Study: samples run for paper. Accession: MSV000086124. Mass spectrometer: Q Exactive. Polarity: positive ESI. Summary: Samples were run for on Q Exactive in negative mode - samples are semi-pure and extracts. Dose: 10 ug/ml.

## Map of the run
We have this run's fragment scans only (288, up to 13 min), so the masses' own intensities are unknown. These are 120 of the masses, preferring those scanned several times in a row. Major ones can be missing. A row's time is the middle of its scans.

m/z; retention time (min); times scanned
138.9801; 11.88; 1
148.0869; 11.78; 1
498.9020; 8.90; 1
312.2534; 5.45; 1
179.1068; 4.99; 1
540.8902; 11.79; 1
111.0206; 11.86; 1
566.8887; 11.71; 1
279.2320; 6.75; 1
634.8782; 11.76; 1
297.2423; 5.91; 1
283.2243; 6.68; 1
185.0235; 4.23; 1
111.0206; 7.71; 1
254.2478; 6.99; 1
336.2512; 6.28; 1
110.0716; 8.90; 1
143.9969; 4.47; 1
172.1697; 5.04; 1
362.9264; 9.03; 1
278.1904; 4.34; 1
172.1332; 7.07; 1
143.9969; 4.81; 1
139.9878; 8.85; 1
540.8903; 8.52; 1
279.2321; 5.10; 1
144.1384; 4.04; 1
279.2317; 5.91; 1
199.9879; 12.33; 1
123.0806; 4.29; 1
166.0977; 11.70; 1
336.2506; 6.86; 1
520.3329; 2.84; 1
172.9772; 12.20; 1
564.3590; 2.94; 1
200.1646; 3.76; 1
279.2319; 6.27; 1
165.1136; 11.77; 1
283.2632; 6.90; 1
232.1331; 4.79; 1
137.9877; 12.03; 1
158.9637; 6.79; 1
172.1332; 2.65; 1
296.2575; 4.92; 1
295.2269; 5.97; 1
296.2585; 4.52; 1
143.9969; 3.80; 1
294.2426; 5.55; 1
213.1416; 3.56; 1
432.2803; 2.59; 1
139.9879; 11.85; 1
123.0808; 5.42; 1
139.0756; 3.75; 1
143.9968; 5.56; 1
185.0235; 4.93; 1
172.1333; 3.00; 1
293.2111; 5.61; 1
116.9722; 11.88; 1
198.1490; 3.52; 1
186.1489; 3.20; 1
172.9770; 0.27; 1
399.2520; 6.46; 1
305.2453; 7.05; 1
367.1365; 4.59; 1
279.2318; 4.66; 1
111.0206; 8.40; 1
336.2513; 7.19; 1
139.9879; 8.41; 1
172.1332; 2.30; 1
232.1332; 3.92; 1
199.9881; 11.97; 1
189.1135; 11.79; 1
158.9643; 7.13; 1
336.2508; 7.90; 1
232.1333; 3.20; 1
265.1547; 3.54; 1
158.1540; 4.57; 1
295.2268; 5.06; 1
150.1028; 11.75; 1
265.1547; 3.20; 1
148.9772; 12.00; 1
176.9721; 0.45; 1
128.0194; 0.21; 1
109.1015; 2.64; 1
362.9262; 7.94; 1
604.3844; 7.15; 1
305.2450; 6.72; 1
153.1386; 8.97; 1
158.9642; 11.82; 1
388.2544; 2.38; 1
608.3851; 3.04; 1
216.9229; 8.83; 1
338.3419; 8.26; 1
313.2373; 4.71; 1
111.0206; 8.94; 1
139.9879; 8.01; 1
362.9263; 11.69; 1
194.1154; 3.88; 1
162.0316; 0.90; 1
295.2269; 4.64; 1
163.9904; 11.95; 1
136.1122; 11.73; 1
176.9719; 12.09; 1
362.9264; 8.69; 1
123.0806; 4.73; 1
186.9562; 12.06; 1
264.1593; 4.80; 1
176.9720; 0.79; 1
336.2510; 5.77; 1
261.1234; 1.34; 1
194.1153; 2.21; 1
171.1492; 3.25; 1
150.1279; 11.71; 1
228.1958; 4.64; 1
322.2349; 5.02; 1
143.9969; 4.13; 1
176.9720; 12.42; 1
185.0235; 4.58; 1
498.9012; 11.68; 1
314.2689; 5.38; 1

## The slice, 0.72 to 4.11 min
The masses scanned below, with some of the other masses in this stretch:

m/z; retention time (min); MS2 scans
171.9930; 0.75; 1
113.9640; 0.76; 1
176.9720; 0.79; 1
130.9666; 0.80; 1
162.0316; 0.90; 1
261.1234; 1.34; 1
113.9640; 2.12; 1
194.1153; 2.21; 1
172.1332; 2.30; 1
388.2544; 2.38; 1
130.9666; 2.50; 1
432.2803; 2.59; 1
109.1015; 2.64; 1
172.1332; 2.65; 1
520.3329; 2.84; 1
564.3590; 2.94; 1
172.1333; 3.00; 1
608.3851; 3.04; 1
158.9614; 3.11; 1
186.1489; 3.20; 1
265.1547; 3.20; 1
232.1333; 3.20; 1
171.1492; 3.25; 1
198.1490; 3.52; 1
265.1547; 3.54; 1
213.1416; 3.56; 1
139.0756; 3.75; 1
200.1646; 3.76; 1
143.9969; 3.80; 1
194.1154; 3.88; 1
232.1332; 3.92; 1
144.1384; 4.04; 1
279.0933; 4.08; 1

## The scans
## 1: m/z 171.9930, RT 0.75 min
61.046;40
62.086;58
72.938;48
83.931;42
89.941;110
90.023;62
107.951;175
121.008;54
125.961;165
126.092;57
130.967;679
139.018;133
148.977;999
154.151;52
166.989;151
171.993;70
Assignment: Reads as inorganic or metal-containing ion. Estimated probability 0.80.

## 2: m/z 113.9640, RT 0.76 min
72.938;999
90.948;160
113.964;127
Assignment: Reads as inorganic or metal-containing ion. Estimated probability 0.65.

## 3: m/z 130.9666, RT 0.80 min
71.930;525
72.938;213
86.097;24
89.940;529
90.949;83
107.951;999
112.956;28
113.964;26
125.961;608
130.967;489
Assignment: Reads as inorganic or metal-containing ion. Estimated probability 0.80.

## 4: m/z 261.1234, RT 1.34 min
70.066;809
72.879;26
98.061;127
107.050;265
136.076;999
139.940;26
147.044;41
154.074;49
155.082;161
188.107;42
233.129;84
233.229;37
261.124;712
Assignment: cyclo(tyrosyl-prolyl), C14H16N2O3, [M+H]+, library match (level 2). SMILES O=C1C(Cc2ccc(O)cc2)N=C(O)C2CCCN12.
Peak assignments: 70.066 C4H8N+ pyrrolinium (proline/pyrrolidine immonium); 98.061 C5H8NO+; 107.050 C7H7O+ hydroxybenzyl; 136.076 C8H10NO+ tyrosine immonium; 147.044 C9H7O2+; 155.082 C7H11N2O2+ (*C1N=C(O)C2CCCN2C1=O); 188.107 C12H14NO+ (C2H3NO2 lost); 233.129 C13H17N2O2+ (CO lost); 261.124 precursor

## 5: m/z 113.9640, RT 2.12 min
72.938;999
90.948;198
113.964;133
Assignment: Probably not a sample metabolite as such: iron adduct ion, FeC2H4NO+. Estimated probability 0.96.

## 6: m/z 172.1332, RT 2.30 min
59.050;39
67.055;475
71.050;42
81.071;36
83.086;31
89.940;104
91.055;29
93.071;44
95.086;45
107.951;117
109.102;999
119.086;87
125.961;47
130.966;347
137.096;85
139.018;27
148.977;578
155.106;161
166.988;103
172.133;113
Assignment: Likely formula C9H14O2 ([M+NH4]+, ion C9H18NO2+). Estimated probability 0.91.
Peak assignments: 67.055 C5H7+; 71.050 C4H7O+; 93.071 C7H9+; 95.086 C7H11+ (C2H7NO2 lost); 109.102 C8H13+ (CH5NO2 lost); 119.086 C9H11+ (2 H2O + NH3 lost); 137.096 C9H13O+ (H2O + NH3 lost); 155.106 C9H15O2+ (NH3 lost); 172.133 precursor

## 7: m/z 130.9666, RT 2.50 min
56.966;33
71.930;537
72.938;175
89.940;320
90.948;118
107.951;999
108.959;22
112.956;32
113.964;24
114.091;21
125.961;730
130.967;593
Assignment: Reads as inorganic or metal-containing ion. Estimated probability 0.80.

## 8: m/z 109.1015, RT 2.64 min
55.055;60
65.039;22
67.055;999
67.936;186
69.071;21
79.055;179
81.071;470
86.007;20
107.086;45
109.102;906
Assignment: The ion is C8H13+. Estimated probability 1.00.
Peak assignments: 55.055 C4H7+ (C4H6 lost); 67.055 C5H7+ (C3H6 lost); 79.055 C6H7+ (C2H6 lost); 81.071 C6H9+ (C2H4 lost); 109.102 precursor

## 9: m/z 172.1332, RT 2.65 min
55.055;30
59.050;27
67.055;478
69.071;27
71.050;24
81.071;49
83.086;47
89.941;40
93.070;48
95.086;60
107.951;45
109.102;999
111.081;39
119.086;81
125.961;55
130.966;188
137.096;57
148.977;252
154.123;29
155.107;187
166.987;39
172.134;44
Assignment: Likely formula C9H14O2 ([M+NH4]+, ion C9H18NO2+). Estimated probability 0.89.
Peak assignments: 67.055 C5H7+; 81.071 C6H9+ (C3H9NO2 lost); 83.086 C6H11+ (C3H7NO2 lost); 93.070 C7H9+; 95.086 C7H11+ (C2H7NO2 lost); 109.102 C8H13+ (CH5NO2 lost); 119.086 C9H11+ (2 H2O + NH3 lost); 137.096 C9H13O+ (H2O + NH3 lost); 155.107 C9H15O2+ (NH3 lost); 172.134 precursor

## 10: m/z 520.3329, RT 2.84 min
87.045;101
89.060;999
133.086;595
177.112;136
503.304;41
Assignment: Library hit: undecaethylene glycol; C22H46O12; [M+NH4]+; OCCOCCOCCOCCOCCOCCOCCOCCOCCOCCOCCO.
Peak assignments: 87.045 C4H7O2+; 89.060 C4H9O2+ (*CCOCCO); 133.086 C6H13O3+ (*CCOCCOCCO); 177.112 C8H17O4+ (*CCOCCOCCOCCO)

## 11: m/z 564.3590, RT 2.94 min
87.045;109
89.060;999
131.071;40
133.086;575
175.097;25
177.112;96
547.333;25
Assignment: [M+NH4]+, C24H50O13, OCCOCCOCCOCCOCCOCCOCCOCCOCCOCCOCCOCCO, dodecaethylene glycol [level 2].
Peak assignments: 87.045 C4H7O2+; 89.060 C4H9O2+ (*CCOCCO); 131.071 C6H11O3+; 133.086 C6H13O3+ (*CCOCCOCCO); 175.097 C8H15O4+; 177.112 C8H17O4+ (*CCOCCOCCOCCO); 547.333 C24H51O13+ (NH3 lost)

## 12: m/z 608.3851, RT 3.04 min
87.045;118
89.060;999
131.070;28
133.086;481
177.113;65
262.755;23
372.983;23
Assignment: C26H54O14, seen as [M+NH4]+; assigned to HO-PEG13-OH, OCCOCCOCCOCCOCCOCCOCCOCCOCCOCCOCCOCCOCCO. Estimated probability 0.97. Class: Organooxygen compounds.
Peak assignments: 87.045 C4H7O2+; 89.060 C4H9O2+ (*CCOCCO); 133.086 C6H13O3+ (*CCOCCOCCO); 177.113 C8H17O4+ (*CCOCCOCCOCCO)
Chance of each structure for C26H54O14 [M+NH4]+: HO-PEG13-OH, OCCOCCOCCOCCOCCOCCOCCOCCOCCOCCOCCOCCOCCO (0.97); other (0.03)

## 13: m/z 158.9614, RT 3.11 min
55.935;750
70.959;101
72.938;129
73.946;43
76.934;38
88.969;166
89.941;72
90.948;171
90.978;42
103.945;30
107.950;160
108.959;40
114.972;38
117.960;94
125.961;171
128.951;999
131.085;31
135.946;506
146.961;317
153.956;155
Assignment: Reads as salt cluster ion. Estimated probability 0.80.

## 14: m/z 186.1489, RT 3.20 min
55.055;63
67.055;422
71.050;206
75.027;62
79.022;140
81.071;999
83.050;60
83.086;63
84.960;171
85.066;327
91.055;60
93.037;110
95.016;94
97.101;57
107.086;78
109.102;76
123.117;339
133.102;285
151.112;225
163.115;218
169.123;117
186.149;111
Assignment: The ion is C10H20NO2+. Estimated probability 1.00.
Peak assignments: 55.055 C4H7+; 67.055 C5H7+; 71.050 C4H7O+; 81.071 C6H9+; 83.050 C5H7O+; 83.086 C6H11+; 85.066 C5H9O+; 91.055 C7H7+; 97.101 C7H13+ (C3H7NO2 lost); 107.086 C8H11+; 109.102 C8H13+ (C2H7NO2 lost); 123.117 C9H15+ (CH5NO2 lost); 133.102 C10H13+ (2 H2O + NH3 lost); 151.112 C10H15O+ (H2O + NH3 lost); 169.123 C10H17O2+ (NH3 lost); 186.149 precursor

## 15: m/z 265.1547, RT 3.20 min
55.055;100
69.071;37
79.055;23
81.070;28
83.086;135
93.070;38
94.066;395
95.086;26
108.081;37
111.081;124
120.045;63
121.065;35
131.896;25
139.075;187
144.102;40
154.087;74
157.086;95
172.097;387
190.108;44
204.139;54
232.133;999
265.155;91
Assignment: [M+H]+, C14H20N2O3, O=C(CCCCCCC(=O)Nc1ccccc1)NO, Vorinostat [level 2] No standard was run, so an isomer is possible.
Peak assignments: 55.055 C4H7+; 69.071 C5H9+; 79.055 C6H7+ (*c1ccccc1); 81.070 C6H9+; 83.086 C6H11+; 93.070 C7H9+; 94.066 C6H8N+ (*Nc1ccccc1); 95.086 C7H11+; 108.081 C7H10N+; 111.081 C7H11O+; 120.045 C7H6NO+ (*C(=O)Nc1ccccc1); 121.065 C8H9O+; 139.075 C8H11O2+; 144.102 C7H14NO2+ (*CCCCCCC(=O)NO); 154.087 C8H12NO2+; 157.086 C8H13O3+; 172.097 C8H14NO3+ (*C(=O)CCCCCCC(=O)NO); 204.139 C13H18NO+ (*CCCCCCC(=O)Nc1ccccc1); 265.155 precursor

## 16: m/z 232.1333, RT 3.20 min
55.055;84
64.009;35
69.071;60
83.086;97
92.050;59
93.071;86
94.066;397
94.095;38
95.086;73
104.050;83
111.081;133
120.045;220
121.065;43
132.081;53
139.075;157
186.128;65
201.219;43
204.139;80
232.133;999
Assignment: The ion is C14H18NO2+. Estimated probability 1.00.
Peak assignments: 55.055 C4H7+; 69.071 C5H9+; 83.086 C6H11+; 92.050 C6H6N+; 93.071 C7H9+; 94.066 C6H8N+; 95.086 C7H11+; 104.050 C7H6N+; 111.081 C7H11O+; 120.045 C7H6NO+; 121.065 C8H9O+; 132.081 C9H10N+; 139.075 C8H11O2+ (C6H7N lost); 186.128 C13H16N+ (CH2O2 lost); 204.139 C13H18NO+ (CO lost); 232.133 precursor

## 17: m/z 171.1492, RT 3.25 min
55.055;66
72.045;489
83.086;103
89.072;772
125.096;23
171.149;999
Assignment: Likely formula C9H18N2O ([M+H]+, ion C9H19N2O+). Estimated probability 0.91.
Peak assignments: 55.055 C4H7+; 72.045 C3H6NO+ (C6H13N lost); 83.086 C6H11+ (C3H8N2O lost); 89.072 C3H9N2O+ (C6H10 lost); 171.149 precursor
Chance of each structure for C9H18N2O [M+H]+: 3-Cyclohexyl-1,1-dimethylurea, CN(C)C(=O)NC1CCCCC1 (0.28); other (0.72)

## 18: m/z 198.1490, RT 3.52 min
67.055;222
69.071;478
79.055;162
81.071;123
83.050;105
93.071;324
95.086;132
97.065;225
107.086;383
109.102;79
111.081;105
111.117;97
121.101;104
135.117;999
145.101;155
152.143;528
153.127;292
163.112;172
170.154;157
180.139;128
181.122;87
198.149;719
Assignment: The ion is C11H20NO2+. Estimated probability 1.00.
Peak assignments: 67.055 C5H7+; 69.071 C5H9+; 79.055 C6H7+; 81.071 C6H9+; 83.050 C5H7O+; 93.071 C7H9+; 95.086 C7H11+; 97.065 C6H9O+; 107.086 C8H11+ (C3H9NO2 lost); 109.102 C8H13+ (C3H7NO2 lost); 111.081 C7H11O+ (C4H9NO lost); 111.117 C8H15+ (C3H5NO2 lost); 121.101 C9H13+ (C2H7NO2 lost); 135.117 C10H15+ (CH5NO2 lost); 145.101 C11H13+ (2 H2O + NH3 lost); 152.143 C10H18N+ (CH2O2 lost); 153.127 C10H17O+ (CH3NO lost); 163.112 C11H15O+ (H2O + NH3 lost); 170.154 C10H20NO+ (CO lost); 180.139 C11H18NO+ (H2O lost); 181.122 C11H17O2+ (NH3 lost); 198.149 precursor

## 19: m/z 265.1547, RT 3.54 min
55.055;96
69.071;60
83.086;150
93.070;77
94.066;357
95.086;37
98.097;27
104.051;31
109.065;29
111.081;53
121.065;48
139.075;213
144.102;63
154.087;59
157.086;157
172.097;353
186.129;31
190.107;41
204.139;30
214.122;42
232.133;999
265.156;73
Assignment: C14H20N2O3, seen as [M+H]+. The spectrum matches Vorinostat, O=C(CCCCCCC(=O)Nc1ccccc1)NO (MSI level 2). Stereochemistry is not determined.
Peak assignments: 55.055 C4H7+; 69.071 C5H9+; 83.086 C6H11+; 93.070 C7H9+; 94.066 C6H8N+ (*Nc1ccccc1); 95.086 C7H11+; 98.097 C6H12N+; 109.065 C7H9O+; 111.081 C7H11O+; 121.065 C8H9O+; 139.075 C8H11O2+; 144.102 C7H14NO2+ (*CCCCCCC(=O)NO); 154.087 C8H12NO2+; 157.086 C8H13O3+; 172.097 C8H14NO3+ (*C(=O)CCCCCCC(=O)NO); 186.129 C13H16N+ (CH5NO3 lost); 204.139 C13H18NO+ (*CCCCCCC(=O)Nc1ccccc1); 265.156 precursor

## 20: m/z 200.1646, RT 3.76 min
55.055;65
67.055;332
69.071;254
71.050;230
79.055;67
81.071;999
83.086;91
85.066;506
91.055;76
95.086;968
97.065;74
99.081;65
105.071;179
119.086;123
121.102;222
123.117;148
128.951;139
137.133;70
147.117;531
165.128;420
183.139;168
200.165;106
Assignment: The ion is C11H22NO2+. Estimated probability 0.96.
Peak assignments: 55.055 C4H7+; 67.055 C5H7+; 69.071 C5H9+; 71.050 C4H7O+; 79.055 C6H7+; 81.071 C6H9+; 83.086 C6H11+; 85.066 C5H9O+; 91.055 C7H7+; 95.086 C7H11+; 97.065 C6H9O+; 99.081 C6H11O+; 105.071 C8H9+; 119.086 C9H11+; 121.102 C9H13+; 123.117 C9H15+ (C2H7NO2 lost); 137.133 C10H17+ (CH5NO2 lost); 147.117 C11H15+ (2 H2O + NH3 lost); 165.128 C11H17O+ (H2O + NH3 lost); 183.139 C11H19O2+ (NH3 lost); 200.165 precursor

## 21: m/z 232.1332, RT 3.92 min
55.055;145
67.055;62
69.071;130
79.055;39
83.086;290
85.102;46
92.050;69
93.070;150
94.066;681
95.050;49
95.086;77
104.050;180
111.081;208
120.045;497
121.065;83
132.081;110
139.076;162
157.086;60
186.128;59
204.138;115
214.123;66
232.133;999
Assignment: The ion is C14H18NO2+. Estimated probability 1.00.
Peak assignments: 55.055 C4H7+; 67.055 C5H7+; 69.071 C5H9+; 79.055 C6H7+; 83.086 C6H11+; 85.102 C6H13+; 92.050 C6H6N+; 93.070 C7H9+; 94.066 C6H8N+; 95.050 C6H7O+; 95.086 C7H11+; 104.050 C7H6N+; 111.081 C7H11O+; 120.045 C7H6NO+; 121.065 C8H9O+; 132.081 C9H10N+; 139.076 C8H11O2+ (C6H7N lost); 186.128 C13H16N+ (CH2O2 lost); 204.138 C13H18NO+ (CO lost); 214.123 C14H16NO+ (H2O lost); 232.133 precursor

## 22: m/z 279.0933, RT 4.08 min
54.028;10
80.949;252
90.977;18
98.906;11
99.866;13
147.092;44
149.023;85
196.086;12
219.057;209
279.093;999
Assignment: The ion is C18H16OP+.

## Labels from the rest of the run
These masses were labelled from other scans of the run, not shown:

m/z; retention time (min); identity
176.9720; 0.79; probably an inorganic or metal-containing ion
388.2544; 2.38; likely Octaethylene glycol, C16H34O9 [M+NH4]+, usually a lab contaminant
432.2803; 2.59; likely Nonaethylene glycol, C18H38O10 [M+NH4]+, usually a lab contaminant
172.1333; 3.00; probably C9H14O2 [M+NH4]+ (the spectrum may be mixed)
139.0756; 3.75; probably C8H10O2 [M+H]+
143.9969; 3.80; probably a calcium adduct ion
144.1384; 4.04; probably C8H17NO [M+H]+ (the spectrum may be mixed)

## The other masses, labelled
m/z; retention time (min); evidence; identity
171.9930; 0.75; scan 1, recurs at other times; probably an inorganic or metal-containing ion (perhaps background, or a peak's tail)
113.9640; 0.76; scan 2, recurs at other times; probably an inorganic or metal-containing ion (perhaps background, or a peak's tail)
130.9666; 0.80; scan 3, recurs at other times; probably an inorganic or metal-containing ion (perhaps background, or a peak's tail)
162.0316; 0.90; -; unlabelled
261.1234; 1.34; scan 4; putatively cyclo(tyrosyl-prolyl), C14H16N2O3 [M+H]+
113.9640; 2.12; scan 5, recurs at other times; probably an iron adduct ion (perhaps background, or a peak's tail)
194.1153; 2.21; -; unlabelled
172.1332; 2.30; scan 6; probably C9H14O2 [M+NH4]+
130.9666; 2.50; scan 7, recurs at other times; probably an inorganic or metal-containing ion (perhaps background, or a peak's tail)
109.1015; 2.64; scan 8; C8H13+
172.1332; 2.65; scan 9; probably C9H14O2 [M+NH4]+
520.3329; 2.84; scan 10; putatively undecaethylene glycol, C22H46O12 [M+NH4]+, usually a lab contaminant
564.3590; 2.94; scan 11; putatively dodecaethylene glycol, C24H50O13 [M+NH4]+, usually a lab contaminant
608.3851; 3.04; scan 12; HO-PEG13-OH, C26H54O14 [M+NH4]+, usually a lab contaminant
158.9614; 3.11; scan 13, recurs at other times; probably a salt cluster ion (perhaps background, or a peak's tail)
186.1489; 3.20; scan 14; C10H20NO2+
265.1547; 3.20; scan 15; putatively Vorinostat, C14H20N2O3 [M+H]+
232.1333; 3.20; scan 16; C14H18NO2+
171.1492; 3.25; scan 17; probably C9H18N2O [M+H]+
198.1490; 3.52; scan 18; C11H20NO2+
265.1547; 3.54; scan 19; putatively Vorinostat, C14H20N2O3 [M+H]+
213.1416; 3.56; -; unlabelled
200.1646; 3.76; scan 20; C11H22NO2+
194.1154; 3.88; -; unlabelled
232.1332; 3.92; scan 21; C14H18NO2+
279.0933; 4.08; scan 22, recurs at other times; probably C18H16OP+ (perhaps background, or a peak's tail)